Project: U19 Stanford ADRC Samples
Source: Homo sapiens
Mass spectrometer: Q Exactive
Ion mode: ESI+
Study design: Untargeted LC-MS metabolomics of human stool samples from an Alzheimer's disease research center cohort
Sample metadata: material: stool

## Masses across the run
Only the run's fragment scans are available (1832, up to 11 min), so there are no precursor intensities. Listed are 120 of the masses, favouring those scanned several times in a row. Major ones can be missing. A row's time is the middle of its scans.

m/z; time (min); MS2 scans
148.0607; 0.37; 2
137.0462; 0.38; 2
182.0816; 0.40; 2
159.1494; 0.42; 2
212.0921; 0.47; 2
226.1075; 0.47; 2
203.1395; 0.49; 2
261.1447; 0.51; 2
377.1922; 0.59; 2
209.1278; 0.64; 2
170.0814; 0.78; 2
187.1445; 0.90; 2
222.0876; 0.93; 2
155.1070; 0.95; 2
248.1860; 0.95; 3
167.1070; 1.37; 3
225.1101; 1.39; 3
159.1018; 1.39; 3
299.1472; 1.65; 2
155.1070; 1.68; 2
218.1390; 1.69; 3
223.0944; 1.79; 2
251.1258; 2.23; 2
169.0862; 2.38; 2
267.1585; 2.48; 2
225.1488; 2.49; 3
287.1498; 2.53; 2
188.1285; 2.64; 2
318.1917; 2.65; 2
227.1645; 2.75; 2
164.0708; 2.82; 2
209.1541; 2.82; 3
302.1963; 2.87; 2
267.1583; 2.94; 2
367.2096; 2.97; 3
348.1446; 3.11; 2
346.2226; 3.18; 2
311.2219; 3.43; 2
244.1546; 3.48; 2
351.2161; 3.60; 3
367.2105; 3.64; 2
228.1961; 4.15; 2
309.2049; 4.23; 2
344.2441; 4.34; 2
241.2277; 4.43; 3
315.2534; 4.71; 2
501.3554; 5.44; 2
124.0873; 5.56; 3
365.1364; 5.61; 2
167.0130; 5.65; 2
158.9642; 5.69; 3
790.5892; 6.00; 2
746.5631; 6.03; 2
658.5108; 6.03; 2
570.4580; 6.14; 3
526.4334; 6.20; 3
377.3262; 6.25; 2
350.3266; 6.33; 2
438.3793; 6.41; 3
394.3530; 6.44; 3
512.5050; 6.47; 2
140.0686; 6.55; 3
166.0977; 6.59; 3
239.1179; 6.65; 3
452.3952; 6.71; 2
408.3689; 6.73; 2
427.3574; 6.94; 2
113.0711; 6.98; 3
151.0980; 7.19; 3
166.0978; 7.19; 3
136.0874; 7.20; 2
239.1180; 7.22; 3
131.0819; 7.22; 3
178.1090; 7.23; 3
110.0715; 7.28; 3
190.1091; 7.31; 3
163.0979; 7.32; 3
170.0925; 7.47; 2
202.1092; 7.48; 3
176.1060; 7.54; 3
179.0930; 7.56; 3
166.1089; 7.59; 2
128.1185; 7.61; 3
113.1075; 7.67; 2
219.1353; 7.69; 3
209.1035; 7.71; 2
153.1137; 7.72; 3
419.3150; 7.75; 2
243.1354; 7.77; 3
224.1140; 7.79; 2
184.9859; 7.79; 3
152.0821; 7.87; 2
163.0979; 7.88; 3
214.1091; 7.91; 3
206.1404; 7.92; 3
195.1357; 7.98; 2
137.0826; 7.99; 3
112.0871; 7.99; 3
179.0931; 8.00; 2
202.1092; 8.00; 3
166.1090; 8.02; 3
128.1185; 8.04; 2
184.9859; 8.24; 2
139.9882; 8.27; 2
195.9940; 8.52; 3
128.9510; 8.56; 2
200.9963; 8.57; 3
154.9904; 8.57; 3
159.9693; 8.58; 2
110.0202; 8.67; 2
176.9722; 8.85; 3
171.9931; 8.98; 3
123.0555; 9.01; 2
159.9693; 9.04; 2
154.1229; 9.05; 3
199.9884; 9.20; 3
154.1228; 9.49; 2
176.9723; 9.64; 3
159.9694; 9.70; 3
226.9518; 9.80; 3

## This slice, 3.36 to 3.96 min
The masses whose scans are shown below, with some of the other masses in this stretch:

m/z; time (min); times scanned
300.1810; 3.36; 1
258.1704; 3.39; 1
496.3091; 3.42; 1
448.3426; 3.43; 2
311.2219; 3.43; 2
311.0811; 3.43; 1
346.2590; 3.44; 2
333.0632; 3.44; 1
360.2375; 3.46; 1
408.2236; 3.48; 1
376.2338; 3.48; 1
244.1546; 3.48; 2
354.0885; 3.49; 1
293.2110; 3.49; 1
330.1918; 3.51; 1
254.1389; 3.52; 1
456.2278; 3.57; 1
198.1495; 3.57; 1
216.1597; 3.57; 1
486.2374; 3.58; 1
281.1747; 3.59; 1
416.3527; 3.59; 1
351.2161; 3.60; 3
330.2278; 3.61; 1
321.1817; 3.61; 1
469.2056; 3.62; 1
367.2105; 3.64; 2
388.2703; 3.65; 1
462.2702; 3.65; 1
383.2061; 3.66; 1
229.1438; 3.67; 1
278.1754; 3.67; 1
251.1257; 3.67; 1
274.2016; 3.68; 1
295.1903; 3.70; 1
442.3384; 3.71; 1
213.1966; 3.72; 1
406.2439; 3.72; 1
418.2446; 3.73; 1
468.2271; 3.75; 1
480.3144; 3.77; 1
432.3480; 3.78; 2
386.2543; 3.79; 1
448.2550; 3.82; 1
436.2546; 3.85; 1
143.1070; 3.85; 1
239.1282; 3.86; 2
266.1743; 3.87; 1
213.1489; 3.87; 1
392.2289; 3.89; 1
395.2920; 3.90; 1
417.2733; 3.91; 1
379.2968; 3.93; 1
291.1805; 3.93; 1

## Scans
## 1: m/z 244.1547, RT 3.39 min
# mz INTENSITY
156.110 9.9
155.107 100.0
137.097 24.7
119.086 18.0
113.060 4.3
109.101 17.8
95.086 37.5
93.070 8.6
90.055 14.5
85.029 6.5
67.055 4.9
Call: Composition C12H22NO4+; not identified further. (p = 1.00).
Peaks: m/z 67.055 C5H7+; m/z 85.029 C4H5O2+; m/z 90.055 C3H8NO2+; m/z 93.070 C7H9+; m/z 95.086 C7H11+; m/z 109.101 C8H13+; m/z 113.060 C6H9O2+; m/z 119.086 C9H11+; m/z 137.097 C9H13O+; m/z 155.107 C9H15O2+ loss of C3H7NO2

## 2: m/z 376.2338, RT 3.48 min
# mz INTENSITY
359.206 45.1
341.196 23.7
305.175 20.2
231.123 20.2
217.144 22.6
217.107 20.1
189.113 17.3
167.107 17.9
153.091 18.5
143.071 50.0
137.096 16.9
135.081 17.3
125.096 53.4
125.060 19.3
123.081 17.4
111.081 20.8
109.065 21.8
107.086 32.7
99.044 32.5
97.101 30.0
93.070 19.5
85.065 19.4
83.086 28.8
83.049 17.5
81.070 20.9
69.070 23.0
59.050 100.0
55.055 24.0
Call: Likely formula C18H30O7 ([M+NH4]+, ion C18H34NO7+). (p = 0.96).
Peaks: m/z 55.055 C4H7+; m/z 59.050 C3H7O+; m/z 69.070 C5H9+; m/z 81.070 C6H9+; m/z 83.049 C5H7O+; m/z 83.086 C6H11+; m/z 85.065 C5H9O+; m/z 93.070 C7H9+; m/z 97.101 C7H13+; m/z 99.044 C5H7O2+; m/z 107.086 C8H11+; m/z 109.065 C7H9O+; m/z 111.081 C7H11O+; m/z 123.081 C8H11O+; m/z 125.060 C7H9O2+; m/z 125.096 C8H13O+; m/z 135.081 C9H11O+; m/z 137.096 C9H13O+; m/z 143.071 C7H11O3+; m/z 153.091 C9H13O2+; m/z 167.107 C10H15O2+; m/z 189.113 C9H17O4+; m/z 217.107 C10H17O5+; m/z 217.144 C11H21O4+; m/z 231.123 C11H19O5+; m/z 305.175 C18H25O4+; m/z 341.196 C18H29O6+ loss of H2O + NH3; m/z 359.206 C18H31O7+ loss of NH3

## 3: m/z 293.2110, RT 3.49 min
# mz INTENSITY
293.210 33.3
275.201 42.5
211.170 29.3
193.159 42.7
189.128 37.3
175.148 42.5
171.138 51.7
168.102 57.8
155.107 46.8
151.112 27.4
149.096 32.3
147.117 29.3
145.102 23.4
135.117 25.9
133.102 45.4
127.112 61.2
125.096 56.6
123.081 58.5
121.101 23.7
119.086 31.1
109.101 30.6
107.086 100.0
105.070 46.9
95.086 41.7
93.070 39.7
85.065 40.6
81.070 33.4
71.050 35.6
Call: Composition C18H29O3+; not identified further. (p = 1.00).
Peaks: m/z 71.050 C4H7O+; m/z 81.070 C6H9+; m/z 85.065 C5H9O+; m/z 93.070 C7H9+; m/z 95.086 C7H11+; m/z 105.070 C8H9+; m/z 107.086 C8H11+; m/z 109.101 C8H13+; m/z 119.086 C9H11+; m/z 121.101 C9H13+; m/z 123.081 C8H11O+; m/z 125.096 C8H13O+; m/z 127.112 C8H15O+; m/z 133.102 C10H13+; m/z 135.117 C10H15+; m/z 145.102 C11H13+; m/z 147.117 C11H15+; m/z 149.096 C10H13O+; m/z 151.112 C10H15O+; m/z 155.107 C9H15O2+; m/z 171.138 C10H19O2+; m/z 175.148 C13H19+; m/z 189.128 C13H17O+; m/z 193.159 C13H21O+; m/z 211.170 C13H23O2+ loss of C5H6O; m/z 275.201 C18H27O2+ loss of H2O; m/z 293.210 precursor

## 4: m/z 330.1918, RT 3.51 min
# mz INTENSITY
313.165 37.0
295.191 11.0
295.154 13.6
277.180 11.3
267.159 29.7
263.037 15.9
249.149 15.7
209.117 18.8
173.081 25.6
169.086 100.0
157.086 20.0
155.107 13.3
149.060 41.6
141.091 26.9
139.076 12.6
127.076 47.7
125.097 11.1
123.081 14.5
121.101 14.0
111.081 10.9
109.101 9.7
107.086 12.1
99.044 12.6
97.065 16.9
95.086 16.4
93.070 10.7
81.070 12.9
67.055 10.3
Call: Likely formula C16H24O6 ([M+NH4]+, ion C16H28NO6+). (p = 0.89).
Peaks: m/z 67.055 C5H7+; m/z 81.070 C6H9+; m/z 93.070 C7H9+; m/z 95.086 C7H11+; m/z 97.065 C6H9O+; m/z 99.044 C5H7O2+; m/z 107.086 C8H11+; m/z 109.101 C8H13+; m/z 111.081 C7H11O+; m/z 121.101 C9H13+; m/z 123.081 C8H11O+; m/z 125.097 C8H13O+; m/z 127.076 C7H11O2+; m/z 139.076 C8H11O2+; m/z 141.091 C8H13O2+; m/z 149.060 C9H9O2+; m/z 155.107 C9H15O2+; m/z 157.086 C8H13O3+; m/z 169.086 C9H13O3+; m/z 173.081 C8H13O4+; m/z 209.117 C12H17O3+; m/z 249.149 C15H21O3+; m/z 267.159 C15H23O4+ loss of CH5NO2; m/z 295.154 C16H23O5+ loss of H2O + NH3; m/z 313.165 C16H25O6+ loss of NH3

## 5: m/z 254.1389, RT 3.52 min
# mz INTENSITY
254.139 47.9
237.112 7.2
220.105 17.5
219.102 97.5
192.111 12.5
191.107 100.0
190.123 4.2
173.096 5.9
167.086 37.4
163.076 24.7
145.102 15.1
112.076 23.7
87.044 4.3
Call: Composition C13H20NO4+; not identified further. (p = 1.00). Likely class: Phenylpropanoic acids.
Peaks: m/z 87.044 C4H7O2+; m/z 145.102 C11H13+; m/z 163.076 C10H11O2+ loss of C3H9NO2; m/z 173.096 C12H13O+; m/z 190.123 C12H16NO+ loss of CH2O2 + H2O; m/z 191.107 C12H15O2+ loss of CH5NO2; m/z 219.102 C13H15O3+ loss of H2O + NH3; m/z 237.112 C13H17O4+ loss of NH3; m/z 254.139 precursor

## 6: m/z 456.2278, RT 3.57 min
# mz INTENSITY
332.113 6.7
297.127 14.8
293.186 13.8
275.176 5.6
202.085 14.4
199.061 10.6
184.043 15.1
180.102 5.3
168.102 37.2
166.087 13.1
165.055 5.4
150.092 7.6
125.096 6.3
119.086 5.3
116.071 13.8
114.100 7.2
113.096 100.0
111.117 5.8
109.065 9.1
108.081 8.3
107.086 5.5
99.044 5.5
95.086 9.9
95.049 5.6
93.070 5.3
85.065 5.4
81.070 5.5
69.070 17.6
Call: Small ions: 166.087 C9H12NO2+, 150.092 C9H12NO+, 125.096 C8H13O+, 119.086 C9H11+, 116.071 C5H10NO2+, 113.096 C7H13O+, 111.117 C8H15+, 109.065 C7H9O+, 108.081 C7H10N+, 107.086 C8H11+, 99.044 C5H7O2+, 95.086 C7H11+, 95.049 C6H7O+, 93.070 C7H9+, 85.065 C5H9O+, 81.070 C6H9+, 69.070 C5H9+.

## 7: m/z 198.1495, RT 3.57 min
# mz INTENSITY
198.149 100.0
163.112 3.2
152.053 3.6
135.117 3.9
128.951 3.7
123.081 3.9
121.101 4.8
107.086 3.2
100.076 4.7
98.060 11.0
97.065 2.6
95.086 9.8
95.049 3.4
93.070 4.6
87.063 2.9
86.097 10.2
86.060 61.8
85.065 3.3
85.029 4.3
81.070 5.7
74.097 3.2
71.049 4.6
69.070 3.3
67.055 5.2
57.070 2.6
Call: Ion formula probably C11H20NO2+. (p = 0.59).
Peaks: m/z 57.070 C4H9+; m/z 67.055 C5H7+; m/z 69.070 C5H9+; m/z 71.049 C4H7O+; m/z 74.097 C4H12N+; m/z 81.070 C6H9+; m/z 85.029 C4H5O2+; m/z 85.065 C5H9O+; m/z 86.060 C4H8NO+; m/z 86.097 C5H12N+; m/z 93.070 C7H9+; m/z 95.049 C6H7O+; m/z 95.086 C7H11+; m/z 97.065 C6H9O+; m/z 98.060 C5H8NO+; m/z 100.076 C5H10NO+ loss of C6H10O; m/z 107.086 C8H11+ loss of C3H9NO2; m/z 121.101 C9H13+ loss of C2H7NO2; m/z 123.081 C8H11O+ loss of C3H9NO; m/z 135.117 C10H15+ loss of CH5NO2; m/z 163.112 C11H15O+ loss of H2O + NH3; m/z 198.149 precursor

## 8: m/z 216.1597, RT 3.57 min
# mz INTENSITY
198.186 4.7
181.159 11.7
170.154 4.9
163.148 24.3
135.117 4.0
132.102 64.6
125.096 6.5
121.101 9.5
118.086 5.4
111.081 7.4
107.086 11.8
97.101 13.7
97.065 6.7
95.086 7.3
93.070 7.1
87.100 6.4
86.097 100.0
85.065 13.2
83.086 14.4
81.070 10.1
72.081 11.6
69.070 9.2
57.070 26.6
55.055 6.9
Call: Likely formula C11H21NO3 ([M+H]+, ion C11H22NO3+). (p = 1.00). Likely class: Carboxylic acids and derivatives.
Peaks: m/z 55.055 C4H7+; m/z 57.070 C4H9+; m/z 69.070 C5H9+; m/z 72.081 C4H10N+; m/z 81.070 C6H9+; m/z 83.086 C6H11+; m/z 85.065 C5H9O+; m/z 86.097 C5H12N+; m/z 93.070 C7H9+; m/z 95.086 C7H11+; m/z 97.065 C6H9O+; m/z 97.101 C7H13+; m/z 107.086 C8H11+; m/z 111.081 C7H11O+; m/z 118.086 C5H12NO2+ loss of C6H10O; m/z 121.101 C9H13+; m/z 125.096 C8H13O+ loss of C3H9NO2; m/z 132.102 C6H14NO2+ loss of C5H8O; m/z 135.117 C10H15+; m/z 170.154 C10H20NO+ loss of CH2O2

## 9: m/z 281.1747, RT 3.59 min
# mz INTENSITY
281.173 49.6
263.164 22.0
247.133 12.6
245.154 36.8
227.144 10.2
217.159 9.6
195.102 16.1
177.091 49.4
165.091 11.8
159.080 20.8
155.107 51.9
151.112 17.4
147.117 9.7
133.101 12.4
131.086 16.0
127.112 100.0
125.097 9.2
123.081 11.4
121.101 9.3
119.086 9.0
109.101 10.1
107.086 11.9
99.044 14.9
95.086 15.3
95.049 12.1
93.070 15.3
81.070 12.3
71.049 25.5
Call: Composition C16H25O4+; not identified further. (p = 0.99).
Peaks: m/z 71.049 C4H7O+; m/z 81.070 C6H9+; m/z 93.070 C7H9+; m/z 95.049 C6H7O+; m/z 95.086 C7H11+; m/z 99.044 C5H7O2+; m/z 107.086 C8H11+; m/z 109.101 C8H13+; m/z 119.086 C9H11+; m/z 121.101 C9H13+; m/z 123.081 C8H11O+; m/z 125.097 C8H13O+; m/z 127.112 C8H15O+; m/z 131.086 C10H11+; m/z 133.101 C10H13+; m/z 147.117 C11H15+; m/z 151.112 C10H15O+; m/z 155.107 C9H15O2+; m/z 165.091 C10H13O2+; m/z 177.091 C11H13O2+; m/z 195.102 C11H15O3+ loss of C5H10O; m/z 217.159 C15H21O+ loss of CH2O2 + H2O; m/z 227.144 C16H19O+ loss of 3 H2O; m/z 245.154 C16H21O2+ loss of 2 H2O; m/z 247.133 C15H19O3+; m/z 263.164 C16H23O3+ loss of H2O; m/z 281.173 precursor

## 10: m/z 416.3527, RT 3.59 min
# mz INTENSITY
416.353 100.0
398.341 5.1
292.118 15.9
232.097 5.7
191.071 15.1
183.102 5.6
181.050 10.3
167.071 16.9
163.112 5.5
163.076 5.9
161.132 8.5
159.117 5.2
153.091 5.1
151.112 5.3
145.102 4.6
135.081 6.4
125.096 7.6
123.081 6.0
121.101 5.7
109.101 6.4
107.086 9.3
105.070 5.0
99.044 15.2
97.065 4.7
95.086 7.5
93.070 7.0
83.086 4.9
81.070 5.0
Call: Ion formula probably C27H46NO2+. (p = 0.68).
Peaks: m/z 81.070 C6H9+; m/z 83.086 C6H11+; m/z 93.070 C7H9+; m/z 95.086 C7H11+; m/z 97.065 C6H9O+; m/z 99.044 C5H7O2+; m/z 105.070 C8H9+; m/z 107.086 C8H11+; m/z 109.101 C8H13+; m/z 121.101 C9H13+; m/z 123.081 C8H11O+; m/z 125.096 C8H13O+; m/z 135.081 C9H11O+; m/z 145.102 C11H13+; m/z 151.112 C10H15O+; m/z 153.091 C9H13O2+; m/z 159.117 C12H15+; m/z 161.132 C12H17+; m/z 163.076 C10H11O2+; m/z 163.112 C11H15O+; m/z 398.341 C27H44NO+ loss of H2O; m/z 416.353 precursor

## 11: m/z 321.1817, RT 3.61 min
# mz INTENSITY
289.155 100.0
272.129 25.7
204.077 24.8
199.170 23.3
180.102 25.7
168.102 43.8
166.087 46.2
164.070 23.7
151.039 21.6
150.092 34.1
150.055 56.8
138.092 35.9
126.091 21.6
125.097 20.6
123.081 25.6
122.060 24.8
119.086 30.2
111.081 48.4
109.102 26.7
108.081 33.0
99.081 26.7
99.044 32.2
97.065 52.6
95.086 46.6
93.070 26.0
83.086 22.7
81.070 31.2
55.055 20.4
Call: Ion formula probably C17H25N2O4+. This ion alone may not settle the call. (p = 0.80).
Peaks: m/z 55.055 C4H7+; m/z 81.070 C6H9+; m/z 83.086 C6H11+; m/z 93.070 C7H9+; m/z 95.086 C7H11+; m/z 97.065 C6H9O+; m/z 99.044 C5H7O2+; m/z 99.081 C6H11O+; m/z 108.081 C7H10N+; m/z 109.102 C8H13+; m/z 111.081 C7H11O+; m/z 119.086 C9H11+; m/z 122.060 C7H8NO+; m/z 123.081 C8H11O+; m/z 125.097 C8H13O+; m/z 126.091 C7H12NO+; m/z 138.092 C8H12NO+; m/z 150.055 C8H8NO2+; m/z 150.092 C9H12NO+; m/z 151.039 C8H7O3+; m/z 164.070 C9H10NO2+; m/z 166.087 C9H12NO2+; m/z 168.102 C9H14NO2+; m/z 180.102 C10H14NO2+; m/z 272.129 C16H18NO3+; m/z 289.155 C16H21N2O3+ loss of CH4O

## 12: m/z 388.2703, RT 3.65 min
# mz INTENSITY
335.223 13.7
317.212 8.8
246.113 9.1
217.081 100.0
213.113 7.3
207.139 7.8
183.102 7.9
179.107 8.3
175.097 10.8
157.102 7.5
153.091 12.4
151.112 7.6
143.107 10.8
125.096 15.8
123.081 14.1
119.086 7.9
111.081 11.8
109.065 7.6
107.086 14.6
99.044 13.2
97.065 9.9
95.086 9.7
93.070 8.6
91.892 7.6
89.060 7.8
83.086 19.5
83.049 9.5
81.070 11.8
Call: Ion formula probably C20H38NO6+. (p = 0.59).
Peaks: m/z 81.070 C6H9+; m/z 83.049 C5H7O+; m/z 83.086 C6H11+; m/z 89.060 C4H9O2+; m/z 93.070 C7H9+; m/z 95.086 C7H11+; m/z 97.065 C6H9O+; m/z 99.044 C5H7O2+; m/z 107.086 C8H11+; m/z 109.065 C7H9O+; m/z 111.081 C7H11O+; m/z 119.086 C9H11+; m/z 123.081 C8H11O+; m/z 125.096 C8H13O+; m/z 143.107 C8H15O2+; m/z 151.112 C10H15O+; m/z 153.091 C9H13O2+; m/z 157.102 C12H13+; m/z 175.097 C8H15O4+; m/z 179.107 C11H15O2+; m/z 183.102 C10H15O3+; m/z 207.139 C13H19O2+; m/z 213.113 C11H17O4+; m/z 317.212 C20H29O3+; m/z 335.223 C20H31O4+ loss of 2 H2O + NH3

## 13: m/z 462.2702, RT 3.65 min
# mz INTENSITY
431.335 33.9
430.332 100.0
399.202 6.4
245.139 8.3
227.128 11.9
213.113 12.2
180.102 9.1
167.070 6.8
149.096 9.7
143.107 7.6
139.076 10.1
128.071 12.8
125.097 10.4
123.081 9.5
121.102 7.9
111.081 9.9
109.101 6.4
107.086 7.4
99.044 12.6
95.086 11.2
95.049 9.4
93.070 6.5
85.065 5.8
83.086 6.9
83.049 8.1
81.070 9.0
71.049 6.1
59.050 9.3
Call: Small ions: 149.096 C10H13O+, 143.107 C8H15O2+, 139.076 C8H11O2+, 128.071 C6H10NO2+, 125.097 C8H13O+, 123.081 C8H11O+, 121.102 C9H13+, 111.081 C7H11O+, 109.101 C8H13+, 107.086 C8H11+, 99.044 C5H7O2+, 95.086 C7H11+, 95.049 C6H7O+, 93.070 C7H9+, 85.065 C5H9O+, 83.086 C6H11+, 83.049 C5H7O+, 81.070 C6H9+, 71.049 C4H7O+, 59.050 C3H7O+.

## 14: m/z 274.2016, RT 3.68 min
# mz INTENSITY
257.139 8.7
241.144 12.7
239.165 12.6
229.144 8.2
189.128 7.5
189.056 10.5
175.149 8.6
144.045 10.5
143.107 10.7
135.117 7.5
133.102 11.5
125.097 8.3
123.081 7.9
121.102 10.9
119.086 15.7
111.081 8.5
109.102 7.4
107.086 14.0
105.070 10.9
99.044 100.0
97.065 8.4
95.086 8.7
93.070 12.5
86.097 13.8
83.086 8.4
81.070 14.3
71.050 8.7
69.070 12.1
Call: Likely formula C14H24O4 ([M+NH4]+, ion C14H28NO4+). (p = 0.92).
Peaks: m/z 69.070 C5H9+; m/z 71.050 C4H7O+; m/z 81.070 C6H9+; m/z 83.086 C6H11+; m/z 93.070 C7H9+; m/z 95.086 C7H11+; m/z 97.065 C6H9O+; m/z 99.044 C5H7O2+; m/z 105.070 C8H9+; m/z 107.086 C8H11+; m/z 109.102 C8H13+; m/z 111.081 C7H11O+; m/z 119.086 C9H11+; m/z 121.102 C9H13+; m/z 123.081 C8H11O+; m/z 125.097 C8H13O+; m/z 133.102 C10H13+; m/z 135.117 C10H15+; m/z 143.107 C8H15O2+; m/z 175.149 C13H19+; m/z 189.128 C13H17O+; m/z 229.144 C12H21O4+ loss of C2H7N; m/z 239.165 C14H23O3+ loss of H2O + NH3

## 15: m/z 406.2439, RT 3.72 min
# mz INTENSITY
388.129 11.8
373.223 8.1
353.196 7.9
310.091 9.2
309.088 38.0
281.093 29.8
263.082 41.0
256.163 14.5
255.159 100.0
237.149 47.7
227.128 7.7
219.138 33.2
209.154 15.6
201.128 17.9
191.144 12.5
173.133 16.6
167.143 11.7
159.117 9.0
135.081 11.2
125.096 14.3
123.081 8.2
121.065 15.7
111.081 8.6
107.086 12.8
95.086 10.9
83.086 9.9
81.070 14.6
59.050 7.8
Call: Likely formula C19H32O8 ([M+NH4]+, ion C19H36NO8+). (p = 0.95).
Peaks: m/z 59.050 C3H7O+; m/z 81.070 C6H9+; m/z 83.086 C6H11+; m/z 95.086 C7H11+; m/z 107.086 C8H11+; m/z 111.081 C7H11O+; m/z 121.065 C8H9O+; m/z 123.081 C8H11O+; m/z 125.096 C8H13O+; m/z 135.081 C9H11O+; m/z 159.117 C12H15+; m/z 167.143 C11H19O+; m/z 173.133 C13H17+; m/z 191.144 C13H19O+; m/z 201.128 C14H17O+; m/z 209.154 C13H21O2+; m/z 219.138 C14H19O2+; m/z 227.128 C12H19O4+; m/z 255.159 C14H23O4+; m/z 353.196 C19H29O6+ loss of 2 H2O + NH3

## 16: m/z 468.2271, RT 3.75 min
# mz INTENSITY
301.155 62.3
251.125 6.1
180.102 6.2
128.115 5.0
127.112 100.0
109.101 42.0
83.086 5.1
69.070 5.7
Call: Ion formula probably C20H38NO9S+. This ion alone may not settle the call. (p = 0.68).
Peaks: m/z 69.070 C5H9+; m/z 83.086 C6H11+; m/z 109.101 C8H13+; m/z 127.112 C8H15O+; m/z 180.102 C10H14NO2+

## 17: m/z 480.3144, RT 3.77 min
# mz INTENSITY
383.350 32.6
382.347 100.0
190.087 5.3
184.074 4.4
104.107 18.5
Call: Likely formula C27H45NO4S ([M+H]+, ion C27H46NO4S+). (p = 0.73). Likely class: Steroids and steroid derivatives. This scan alone may not settle the call.
Peaks: m/z 104.107 C5H14NO+; m/z 190.087 C11H12NO2+; m/z 382.347 C27H44N+ loss of H2O4S

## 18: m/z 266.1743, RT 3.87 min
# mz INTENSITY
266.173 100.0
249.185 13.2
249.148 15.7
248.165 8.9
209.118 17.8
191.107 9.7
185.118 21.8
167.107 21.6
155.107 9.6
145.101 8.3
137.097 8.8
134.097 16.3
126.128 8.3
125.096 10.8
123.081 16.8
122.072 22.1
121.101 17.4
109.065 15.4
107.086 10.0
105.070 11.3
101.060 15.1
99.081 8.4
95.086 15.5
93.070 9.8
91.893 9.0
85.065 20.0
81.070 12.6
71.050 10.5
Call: Mass differences fit NH3 to 249.148, H2O to 248.165. Small ions: 155.107 C9H15O2+, 145.101 C11H13+, 137.097 C9H13O+, 134.097 C9H12N+, 126.128 C8H16N+, 125.096 C8H13O+, 123.081 C8H11O+, 121.101 C9H13+, 109.065 C7H9O+, 107.086 C8H11+, 105.070 C8H9+, 101.060 C5H9O2+, 99.081 C6H11O+, 95.086 C7H11+, 93.070 C7H9+, 85.065 C5H9O+, 81.070 C6H9+, 71.050 C4H7O+.

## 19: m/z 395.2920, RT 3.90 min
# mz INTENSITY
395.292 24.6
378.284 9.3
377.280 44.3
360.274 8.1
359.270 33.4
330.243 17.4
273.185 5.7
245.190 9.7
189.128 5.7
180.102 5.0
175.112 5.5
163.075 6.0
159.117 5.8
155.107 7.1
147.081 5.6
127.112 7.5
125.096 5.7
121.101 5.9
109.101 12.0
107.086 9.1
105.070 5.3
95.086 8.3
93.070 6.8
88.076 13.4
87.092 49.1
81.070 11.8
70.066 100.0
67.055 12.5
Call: Likely formula C22H38N2O4 ([M+H]+, ion C22H39N2O4+). (p = 0.82).
Peaks: m/z 67.055 C5H7+; m/z 70.066 C4H8N+; m/z 81.070 C6H9+; m/z 87.092 C4H11N2+; m/z 88.076 C4H10NO+; m/z 93.070 C7H9+; m/z 95.086 C7H11+; m/z 105.070 C8H9+; m/z 107.086 C8H11+; m/z 109.101 C8H13+; m/z 121.101 C9H13+; m/z 125.096 C8H13O+; m/z 127.112 C8H15O+; m/z 147.081 C10H11O+; m/z 155.107 C9H15O2+; m/z 159.117 C12H15+; m/z 163.075 C10H11O2+; m/z 175.112 C12H15O+; m/z 180.102 C10H14NO2+; m/z 189.128 C13H17O+; m/z 245.190 C17H25O+; m/z 330.243 C21H32NO2+; m/z 359.270 C22H35N2O2+ loss of 2 H2O; m/z 377.280 C22H37N2O3+ loss of H2O; m/z 395.292 precursor

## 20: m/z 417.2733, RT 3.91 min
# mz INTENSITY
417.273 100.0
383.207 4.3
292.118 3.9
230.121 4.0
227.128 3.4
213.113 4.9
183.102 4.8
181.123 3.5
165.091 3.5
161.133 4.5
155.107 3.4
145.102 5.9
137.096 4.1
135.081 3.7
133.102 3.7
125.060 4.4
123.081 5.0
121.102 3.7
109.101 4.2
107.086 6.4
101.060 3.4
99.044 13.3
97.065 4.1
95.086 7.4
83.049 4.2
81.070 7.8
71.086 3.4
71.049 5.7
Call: Elutes with scan 19, and together they fit one molecule, C22H38N2O4, as [M+H]+ there and [M+Na]+ here. The ion is then C22H38N2NaO4+.
Peaks: m/z 71.049 C4H7O+; m/z 71.086 C5H11+; m/z 81.070 C6H9+; m/z 83.049 C5H7O+; m/z 95.086 C7H11+; m/z 97.065 C6H9O+; m/z 99.044 C5H7O2+; m/z 101.060 C5H9O2+; m/z 107.086 C8H11+; m/z 109.101 C8H13+; m/z 121.102 C9H13+; m/z 123.081 C8H11O+; m/z 125.060 C7H9O2+; m/z 133.102 C10H13+; m/z 135.081 C9H11O+; m/z 137.096 C9H13O+; m/z 145.102 C11H13+; m/z 155.107 C9H15O2+; m/z 161.133 C12H17+; m/z 165.091 C10H13O2+; m/z 181.123 C11H17O2+; m/z 183.102 C10H15O3+; m/z 213.113 C11H17O4+; m/z 227.128 C12H19O4+; m/z 417.273 precursor

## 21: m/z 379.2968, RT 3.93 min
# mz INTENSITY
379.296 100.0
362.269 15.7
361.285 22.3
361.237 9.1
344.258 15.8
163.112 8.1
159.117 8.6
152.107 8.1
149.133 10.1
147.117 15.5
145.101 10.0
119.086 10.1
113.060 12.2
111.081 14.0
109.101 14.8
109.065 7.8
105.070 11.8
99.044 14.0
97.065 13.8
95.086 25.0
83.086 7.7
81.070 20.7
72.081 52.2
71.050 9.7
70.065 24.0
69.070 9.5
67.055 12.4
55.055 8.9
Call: Ion formula probably C22H39N2O3+. This scan alone may not settle the call. (p = 0.81).
Peaks: m/z 55.055 C4H7+; m/z 67.055 C5H7+; m/z 69.070 C5H9+; m/z 70.065 C4H8N+; m/z 71.050 C4H7O+; m/z 72.081 C4H10N+; m/z 81.070 C6H9+; m/z 83.086 C6H11+; m/z 95.086 C7H11+; m/z 97.065 C6H9O+; m/z 99.044 C5H7O2+; m/z 105.070 C8H9+; m/z 109.065 C7H9O+; m/z 109.101 C8H13+; m/z 111.081 C7H11O+; m/z 113.060 C6H9O2+; m/z 119.086 C9H11+; m/z 145.101 C11H13+; m/z 147.117 C11H15+; m/z 149.133 C11H17+; m/z 152.107 C9H14NO+; m/z 159.117 C12H15+; m/z 163.112 C11H15O+; m/z 344.258 C22H34NO2+ loss of H2O + NH3; m/z 361.285 C22H37N2O2+ loss of H2O; m/z 362.269 C22H36NO3+ loss of NH3; m/z 379.296 precursor

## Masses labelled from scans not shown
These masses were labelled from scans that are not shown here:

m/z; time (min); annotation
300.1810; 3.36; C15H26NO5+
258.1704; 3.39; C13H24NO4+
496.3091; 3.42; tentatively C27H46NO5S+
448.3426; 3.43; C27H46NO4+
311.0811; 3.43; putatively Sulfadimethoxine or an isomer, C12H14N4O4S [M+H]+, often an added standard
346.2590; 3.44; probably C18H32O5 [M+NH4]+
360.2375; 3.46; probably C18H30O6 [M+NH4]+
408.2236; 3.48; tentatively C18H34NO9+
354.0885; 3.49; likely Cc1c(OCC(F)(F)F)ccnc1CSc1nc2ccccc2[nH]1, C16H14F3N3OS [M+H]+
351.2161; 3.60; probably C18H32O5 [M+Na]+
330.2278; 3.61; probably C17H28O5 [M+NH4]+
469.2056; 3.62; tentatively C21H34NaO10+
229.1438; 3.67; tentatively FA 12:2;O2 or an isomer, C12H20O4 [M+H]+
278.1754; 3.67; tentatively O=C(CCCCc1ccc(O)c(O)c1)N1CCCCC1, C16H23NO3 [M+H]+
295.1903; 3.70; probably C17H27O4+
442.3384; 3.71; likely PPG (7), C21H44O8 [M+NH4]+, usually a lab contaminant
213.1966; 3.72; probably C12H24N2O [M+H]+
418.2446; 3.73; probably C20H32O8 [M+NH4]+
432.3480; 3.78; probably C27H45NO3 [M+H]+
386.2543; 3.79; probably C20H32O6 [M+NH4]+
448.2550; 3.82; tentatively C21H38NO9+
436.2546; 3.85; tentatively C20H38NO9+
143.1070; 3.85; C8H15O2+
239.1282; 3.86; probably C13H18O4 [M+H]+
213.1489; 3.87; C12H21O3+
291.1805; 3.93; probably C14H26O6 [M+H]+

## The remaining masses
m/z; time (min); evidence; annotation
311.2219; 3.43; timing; probably [M+H-H2O]+ of the molecule that gives 346.2590 (C18H32O5)
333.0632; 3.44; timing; probably [M+Na]+ of the molecule that gives 311.0811 (putatively Sulfadimethoxine or an isomer), often an added standard
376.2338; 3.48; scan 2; probably C18H30O7 [M+NH4]+
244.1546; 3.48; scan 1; C12H22NO4+
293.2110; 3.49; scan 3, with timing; probably [M+H-2H2O]+ of the molecule that gives 346.2590 (C18H32O5)
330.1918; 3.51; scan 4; probably C16H24O6 [M+NH4]+
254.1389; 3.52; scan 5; C13H20NO4+
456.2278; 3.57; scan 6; unassigned
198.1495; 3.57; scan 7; tentatively C11H20NO2+
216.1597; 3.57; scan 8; probably C11H21NO3 [M+H]+
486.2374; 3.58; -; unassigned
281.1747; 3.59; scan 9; C16H25O4+
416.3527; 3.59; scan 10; tentatively C27H46NO2+
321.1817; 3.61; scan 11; tentatively C17H25N2O4+
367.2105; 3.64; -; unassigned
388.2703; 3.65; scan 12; tentatively C20H38NO6+
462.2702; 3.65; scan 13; unassigned
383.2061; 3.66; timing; probably [M+H-H2O]+ of the molecule that gives 418.2446 (C20H32O8)
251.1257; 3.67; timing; probably [M+Na]+ of the molecule that gives 229.1438 (tentatively FA 12:2;O2 or an isomer)
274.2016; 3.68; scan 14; probably C14H24O4 [M+NH4]+
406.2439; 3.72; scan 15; probably C19H32O8 [M+NH4]+
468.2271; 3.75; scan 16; tentatively C20H38NO9S+
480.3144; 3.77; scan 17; probably C27H45NO4S [M+H]+
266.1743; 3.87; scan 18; unassigned
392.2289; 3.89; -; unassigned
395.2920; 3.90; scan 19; probably C22H38N2O4 [M+H]+
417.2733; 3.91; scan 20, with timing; probably [M+Na]+ of the molecule that gives 395.2920 (C22H38N2O4)
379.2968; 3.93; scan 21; tentatively C22H39N2O3+

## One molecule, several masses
- At 3.43 min, 2 masses probably come from one molecule, putatively Sulfadimethoxine or an isomer (C12H14N4O4S), often an added standard: 311.0811 [M+H]+ and 333.0632 [M+Na]+.
- At 3.44 min, 3 masses probably come from one molecule, C18H32O5: 346.2590 [M+NH4]+, 311.2219 [M+H-H2O]+ and 293.2110 [M+H-2H2O]+.
- At 3.67 min, 2 masses probably come from one molecule, tentatively FA 12:2;O2 or an isomer (C12H20O4): 229.1438 [M+H]+ and 251.1257 [M+Na]+.
- At 3.73 min, 2 masses probably come from one molecule, C20H32O8: 418.2446 [M+NH4]+ and 383.2061 [M+H-H2O]+.
- At 3.90 min, 2 masses probably come from one molecule, C22H38N2O4: 395.2920 [M+H]+ and 417.2733 [M+Na]+.